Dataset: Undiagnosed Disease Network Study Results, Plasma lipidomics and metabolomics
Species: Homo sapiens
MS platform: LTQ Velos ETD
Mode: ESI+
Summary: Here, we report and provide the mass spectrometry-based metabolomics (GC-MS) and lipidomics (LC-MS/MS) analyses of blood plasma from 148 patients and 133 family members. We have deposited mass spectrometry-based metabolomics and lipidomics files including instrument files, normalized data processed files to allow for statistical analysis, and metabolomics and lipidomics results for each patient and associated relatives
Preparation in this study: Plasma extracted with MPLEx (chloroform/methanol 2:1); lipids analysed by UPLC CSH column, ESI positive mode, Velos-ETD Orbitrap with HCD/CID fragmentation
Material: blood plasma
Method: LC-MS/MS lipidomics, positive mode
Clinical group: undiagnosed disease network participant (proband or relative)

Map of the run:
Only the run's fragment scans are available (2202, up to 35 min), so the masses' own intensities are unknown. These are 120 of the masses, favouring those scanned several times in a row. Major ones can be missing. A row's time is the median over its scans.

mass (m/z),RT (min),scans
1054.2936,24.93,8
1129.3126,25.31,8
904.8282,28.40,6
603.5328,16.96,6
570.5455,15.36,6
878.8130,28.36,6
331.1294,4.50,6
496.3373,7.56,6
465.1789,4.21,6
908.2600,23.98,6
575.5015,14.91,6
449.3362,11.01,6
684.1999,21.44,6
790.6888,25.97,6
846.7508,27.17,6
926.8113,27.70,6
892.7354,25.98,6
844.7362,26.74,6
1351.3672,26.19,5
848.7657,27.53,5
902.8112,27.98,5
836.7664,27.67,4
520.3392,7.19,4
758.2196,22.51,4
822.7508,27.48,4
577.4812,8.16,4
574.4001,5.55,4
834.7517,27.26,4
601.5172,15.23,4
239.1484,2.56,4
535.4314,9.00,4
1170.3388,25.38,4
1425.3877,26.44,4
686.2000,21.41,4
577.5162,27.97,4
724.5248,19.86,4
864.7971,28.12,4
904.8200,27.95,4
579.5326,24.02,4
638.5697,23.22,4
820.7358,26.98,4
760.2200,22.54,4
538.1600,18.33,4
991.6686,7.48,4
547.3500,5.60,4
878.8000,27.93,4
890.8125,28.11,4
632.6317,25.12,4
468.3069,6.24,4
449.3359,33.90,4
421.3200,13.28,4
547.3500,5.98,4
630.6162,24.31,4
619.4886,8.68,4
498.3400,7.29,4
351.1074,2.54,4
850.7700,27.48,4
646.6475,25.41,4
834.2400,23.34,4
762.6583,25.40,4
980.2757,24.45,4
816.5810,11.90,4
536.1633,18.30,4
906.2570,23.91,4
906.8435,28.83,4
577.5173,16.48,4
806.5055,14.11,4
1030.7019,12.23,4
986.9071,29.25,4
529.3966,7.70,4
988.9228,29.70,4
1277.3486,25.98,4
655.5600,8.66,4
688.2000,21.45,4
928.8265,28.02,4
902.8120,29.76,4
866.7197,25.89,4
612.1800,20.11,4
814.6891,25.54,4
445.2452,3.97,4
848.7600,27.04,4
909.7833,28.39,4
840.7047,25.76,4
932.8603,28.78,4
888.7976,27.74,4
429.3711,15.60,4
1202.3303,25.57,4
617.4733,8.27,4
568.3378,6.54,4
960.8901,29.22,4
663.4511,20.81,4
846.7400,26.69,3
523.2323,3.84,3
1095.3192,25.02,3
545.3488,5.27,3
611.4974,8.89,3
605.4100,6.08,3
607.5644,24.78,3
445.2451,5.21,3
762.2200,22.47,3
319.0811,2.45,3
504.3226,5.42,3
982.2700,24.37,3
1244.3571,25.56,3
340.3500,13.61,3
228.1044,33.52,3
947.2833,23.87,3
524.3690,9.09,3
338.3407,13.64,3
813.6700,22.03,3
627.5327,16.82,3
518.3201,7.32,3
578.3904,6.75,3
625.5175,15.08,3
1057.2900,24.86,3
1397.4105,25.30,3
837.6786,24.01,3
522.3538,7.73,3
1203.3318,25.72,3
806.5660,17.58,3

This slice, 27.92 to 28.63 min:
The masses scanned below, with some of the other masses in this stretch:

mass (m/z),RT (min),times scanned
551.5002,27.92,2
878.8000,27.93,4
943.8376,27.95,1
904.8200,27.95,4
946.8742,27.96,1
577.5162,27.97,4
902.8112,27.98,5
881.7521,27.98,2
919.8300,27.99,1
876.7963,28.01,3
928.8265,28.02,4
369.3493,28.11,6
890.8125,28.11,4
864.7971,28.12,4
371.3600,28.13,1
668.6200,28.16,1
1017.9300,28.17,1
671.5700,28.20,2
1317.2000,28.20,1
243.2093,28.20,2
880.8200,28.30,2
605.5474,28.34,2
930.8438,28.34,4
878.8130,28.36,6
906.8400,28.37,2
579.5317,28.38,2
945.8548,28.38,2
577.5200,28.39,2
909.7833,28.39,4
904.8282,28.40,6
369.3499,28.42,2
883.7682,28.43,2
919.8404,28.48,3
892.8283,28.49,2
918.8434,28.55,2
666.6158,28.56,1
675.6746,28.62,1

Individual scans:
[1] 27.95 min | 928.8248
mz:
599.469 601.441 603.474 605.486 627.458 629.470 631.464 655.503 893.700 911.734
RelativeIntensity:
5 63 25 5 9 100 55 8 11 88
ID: Ion formula probably C59H108NO6+. The selected precursor is its M+2 isotope peak.

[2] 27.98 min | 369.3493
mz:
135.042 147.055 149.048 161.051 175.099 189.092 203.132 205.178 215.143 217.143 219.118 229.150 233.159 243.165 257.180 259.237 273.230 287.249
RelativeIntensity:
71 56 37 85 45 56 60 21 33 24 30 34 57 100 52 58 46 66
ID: Composition C27H45+; not identified further. A better scan would help confirm this. Much of the strong signal is not assigned to this ion.

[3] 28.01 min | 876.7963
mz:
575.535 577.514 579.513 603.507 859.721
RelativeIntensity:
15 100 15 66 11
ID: Ion formula probably C55H106NO6+.

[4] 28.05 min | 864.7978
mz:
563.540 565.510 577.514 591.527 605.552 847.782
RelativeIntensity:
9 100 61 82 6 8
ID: Composition C54H106NO6+; not identified further.

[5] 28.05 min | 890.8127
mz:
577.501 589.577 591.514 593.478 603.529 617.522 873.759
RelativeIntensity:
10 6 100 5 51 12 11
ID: Composition C56H108NO6+; not identified further. A better scan would help confirm this. Much of the strong signal is not assigned to this ion.

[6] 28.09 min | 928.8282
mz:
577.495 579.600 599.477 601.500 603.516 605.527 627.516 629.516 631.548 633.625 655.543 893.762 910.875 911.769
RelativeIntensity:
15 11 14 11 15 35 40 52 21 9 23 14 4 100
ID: Ion formula probably C59H110NO6+. A better scan would help confirm this. Much of the strong signal is not assigned to this ion.

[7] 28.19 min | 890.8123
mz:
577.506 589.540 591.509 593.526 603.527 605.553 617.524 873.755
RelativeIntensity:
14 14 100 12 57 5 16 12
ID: Ion formula probably C56H108NO6+. A better scan would help confirm this. Much of the strong signal is not assigned to this ion.

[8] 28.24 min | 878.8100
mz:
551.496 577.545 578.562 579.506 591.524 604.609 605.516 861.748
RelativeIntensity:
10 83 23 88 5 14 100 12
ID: Ion formula probably C55H108NO6+. Much of the strong signal is not assigned to this ion.

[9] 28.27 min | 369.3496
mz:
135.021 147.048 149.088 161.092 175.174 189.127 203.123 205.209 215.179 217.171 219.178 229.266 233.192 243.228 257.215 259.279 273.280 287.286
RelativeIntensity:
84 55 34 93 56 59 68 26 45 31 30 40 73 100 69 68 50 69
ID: Composition C27H45+; not identified further. A better scan would help confirm this. Much of the strong signal is not assigned to this ion.

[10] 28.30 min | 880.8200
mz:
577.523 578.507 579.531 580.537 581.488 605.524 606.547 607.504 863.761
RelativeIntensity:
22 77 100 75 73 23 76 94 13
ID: Composition C55H108NO6+; not identified further. The selected precursor is its M+2 isotope peak.

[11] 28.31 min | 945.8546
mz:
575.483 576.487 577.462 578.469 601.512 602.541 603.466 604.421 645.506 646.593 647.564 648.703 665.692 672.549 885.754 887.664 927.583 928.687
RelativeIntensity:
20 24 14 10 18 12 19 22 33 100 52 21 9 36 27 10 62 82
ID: Ion formula probably C59H113N2O6+. Another ion of the same compound would help confirm this.

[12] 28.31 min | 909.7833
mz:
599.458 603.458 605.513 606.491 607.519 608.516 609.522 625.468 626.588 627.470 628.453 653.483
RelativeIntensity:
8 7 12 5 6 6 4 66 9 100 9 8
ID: Composition C57H106NaO6+; not identified further. Another ion of the same compound would help confirm this. Much of the strong signal is not assigned to this ion.

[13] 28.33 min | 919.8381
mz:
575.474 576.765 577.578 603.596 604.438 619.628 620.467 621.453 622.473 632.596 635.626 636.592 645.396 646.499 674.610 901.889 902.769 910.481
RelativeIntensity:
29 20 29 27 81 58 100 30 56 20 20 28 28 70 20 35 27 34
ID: Ion formula probably C57H111N2O6+. Another ion of the same compound would help confirm this. Much of the strong signal is not assigned to this ion.

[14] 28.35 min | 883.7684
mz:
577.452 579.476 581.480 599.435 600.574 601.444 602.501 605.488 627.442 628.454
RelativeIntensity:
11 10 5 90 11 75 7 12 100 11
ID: Composition C55H104NaO6+; not identified further. A better scan would help confirm this.

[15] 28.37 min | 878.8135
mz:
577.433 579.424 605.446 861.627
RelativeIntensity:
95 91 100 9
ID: Ion formula probably C55H108NO6+. A better scan would help confirm this. Much of the strong signal is not assigned to this ion.

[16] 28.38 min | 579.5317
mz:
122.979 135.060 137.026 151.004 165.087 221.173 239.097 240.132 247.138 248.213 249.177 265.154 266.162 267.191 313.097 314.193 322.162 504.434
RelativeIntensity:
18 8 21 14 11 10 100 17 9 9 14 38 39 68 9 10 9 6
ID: Composition C37H71O4+; not identified further. A better scan would help confirm this.

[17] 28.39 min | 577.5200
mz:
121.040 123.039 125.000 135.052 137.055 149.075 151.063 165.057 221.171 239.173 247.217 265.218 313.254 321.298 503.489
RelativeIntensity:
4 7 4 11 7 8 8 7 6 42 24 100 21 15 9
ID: Ion formula probably C37H69O4+. A better scan would help confirm this.

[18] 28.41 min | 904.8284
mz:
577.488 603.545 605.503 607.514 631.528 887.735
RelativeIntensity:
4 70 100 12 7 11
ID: Ion formula probably C57H110NO6+. Estimated probability 0.70.
Peak assignments:
  607.514 C37H69NO5+•
  605.503 C37H67NO5+•

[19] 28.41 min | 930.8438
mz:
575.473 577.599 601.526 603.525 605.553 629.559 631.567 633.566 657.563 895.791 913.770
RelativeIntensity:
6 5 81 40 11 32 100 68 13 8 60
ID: Composition C59H112NO6+; not identified further. Estimated probability 1.00. Likely class: Glycerolipids.
Peak assignments:
  633.566 C40H75NO4+•
  631.567 C41H75O4+

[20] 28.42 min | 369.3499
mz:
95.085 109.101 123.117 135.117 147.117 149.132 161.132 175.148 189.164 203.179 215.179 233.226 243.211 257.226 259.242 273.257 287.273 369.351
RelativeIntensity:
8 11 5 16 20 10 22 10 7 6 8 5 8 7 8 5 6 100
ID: Composition C27H45+; not identified further. Estimated probability 1.00. Likely class: Steroids and steroid derivatives.
Peak assignments:
  369.351 C27H45+ (precursor)
  287.273 C21H35+ loss of C6H10
  273.257 C20H33+ loss of C7H12
  259.242 C19H31+ loss of C8H14
  257.226 C19H29+ loss of C8H16
  243.211 C18H27+ loss of C9H18
  233.226 C17H29+ loss of C10H16
  215.179 C16H23+ loss of C11H22
  203.179 C15H23+ loss of C12H22
  189.164 C14H21+ loss of C13H24
  175.148 C13H19+ loss of C14H26
  161.132 C12H17+
  149.132 C11H17+
  147.117 C11H15+
  135.117 C10H15+
  123.117 C9H15+
  109.101 C8H13+
  95.085 C7H11+

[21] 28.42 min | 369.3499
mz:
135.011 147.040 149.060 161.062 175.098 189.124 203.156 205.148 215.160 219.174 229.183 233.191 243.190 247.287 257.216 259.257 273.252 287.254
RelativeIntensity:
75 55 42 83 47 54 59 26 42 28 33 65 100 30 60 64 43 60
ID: Composition C27H45+; not identified further. A better scan would help confirm this. Much of the strong signal is not assigned to this ion.

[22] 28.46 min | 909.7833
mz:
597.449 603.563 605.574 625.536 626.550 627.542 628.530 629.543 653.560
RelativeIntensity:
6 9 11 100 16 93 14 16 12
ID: Composition C57H106NaO6+; not identified further. A better scan would help confirm this.

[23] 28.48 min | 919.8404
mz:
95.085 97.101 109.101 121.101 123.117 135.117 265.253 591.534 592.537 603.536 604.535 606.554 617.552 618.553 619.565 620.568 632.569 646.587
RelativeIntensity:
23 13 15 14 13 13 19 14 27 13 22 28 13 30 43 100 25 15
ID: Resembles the [M+NH4]+ spectrum of TG 53:2 (m/z 890.8171); the precursor differs by +CH3N. That gives C57H107NO6 ([M+NH4]+). The formula is firmer than the structure.
Peak assignments:
  619.565 C40H75O4+
  617.552 C40H73O4+
  603.536 C39H71O4+
  591.534 C38H71O4+
  265.253 C18H33O+
  135.117 C10H15+
  123.117 C9H15+
  121.101 C9H13+
  109.101 C8H13+
  97.101 C7H13+
  95.085 C7H11+

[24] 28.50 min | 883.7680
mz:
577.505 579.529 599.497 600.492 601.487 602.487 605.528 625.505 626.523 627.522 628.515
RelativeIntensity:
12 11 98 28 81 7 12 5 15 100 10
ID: Ion formula probably C55H104NaO6+. A better scan would help confirm this.

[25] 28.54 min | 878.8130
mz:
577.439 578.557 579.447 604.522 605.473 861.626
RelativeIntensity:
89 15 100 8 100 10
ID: Ion formula probably C55H108NO6+. Much of the strong signal is not assigned to this ion.

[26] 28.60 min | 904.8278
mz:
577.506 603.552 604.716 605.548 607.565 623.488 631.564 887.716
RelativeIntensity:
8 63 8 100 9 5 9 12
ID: Ion formula probably C57H110NO6+.
Peak assignments:
  631.564 C41H75O4+
  607.565 C39H75O4+
  605.548 C39H73O4+
  603.552 C36H75O6+

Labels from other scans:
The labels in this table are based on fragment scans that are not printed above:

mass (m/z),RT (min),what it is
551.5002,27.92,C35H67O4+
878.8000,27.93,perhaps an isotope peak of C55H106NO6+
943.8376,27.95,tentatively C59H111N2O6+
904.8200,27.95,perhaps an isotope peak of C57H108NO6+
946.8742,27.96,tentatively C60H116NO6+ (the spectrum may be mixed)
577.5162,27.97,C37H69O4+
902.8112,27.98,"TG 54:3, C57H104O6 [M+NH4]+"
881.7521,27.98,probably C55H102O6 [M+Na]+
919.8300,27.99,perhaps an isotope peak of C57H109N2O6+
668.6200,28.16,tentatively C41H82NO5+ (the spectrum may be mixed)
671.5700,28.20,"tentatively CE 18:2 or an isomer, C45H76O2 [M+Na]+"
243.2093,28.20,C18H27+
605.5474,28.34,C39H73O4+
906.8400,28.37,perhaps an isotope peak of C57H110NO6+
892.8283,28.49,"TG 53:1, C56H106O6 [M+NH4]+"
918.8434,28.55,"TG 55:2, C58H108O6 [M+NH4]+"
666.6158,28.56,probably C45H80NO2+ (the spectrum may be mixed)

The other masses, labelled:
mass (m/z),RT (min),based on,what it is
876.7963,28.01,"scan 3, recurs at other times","tentatively C55H106NO6+ (perhaps background, or a peak's tail)"
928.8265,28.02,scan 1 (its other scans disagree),perhaps an isotope peak of C59H108NO6+
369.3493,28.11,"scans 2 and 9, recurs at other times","probably C27H45+ (the spectrum may be mixed) (perhaps background, or a peak's tail)"
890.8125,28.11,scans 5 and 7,probably C56H108NO6+ (the spectrum may be mixed)
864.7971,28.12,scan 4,probably C54H106NO6+
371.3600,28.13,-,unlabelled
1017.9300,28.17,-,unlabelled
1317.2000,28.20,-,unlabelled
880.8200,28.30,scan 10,perhaps an isotope peak of C55H108NO6+
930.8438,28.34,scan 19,C59H112NO6+
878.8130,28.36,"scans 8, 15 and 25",tentatively C55H108NO6+ (the spectrum may be mixed)
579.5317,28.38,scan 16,probably C37H71O4+
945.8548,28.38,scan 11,tentatively C59H113N2O6+
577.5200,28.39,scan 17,tentatively C37H69O4+
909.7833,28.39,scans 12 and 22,probably C57H106NaO6+ (the spectrum may be mixed)
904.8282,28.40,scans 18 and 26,tentatively C57H110NO6+
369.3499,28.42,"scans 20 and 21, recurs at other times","C27H45+ (perhaps background, or a peak's tail)"
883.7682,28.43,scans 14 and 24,probably C55H104NaO6+
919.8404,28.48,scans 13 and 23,probably C57H107NO6 [M+NH4]+
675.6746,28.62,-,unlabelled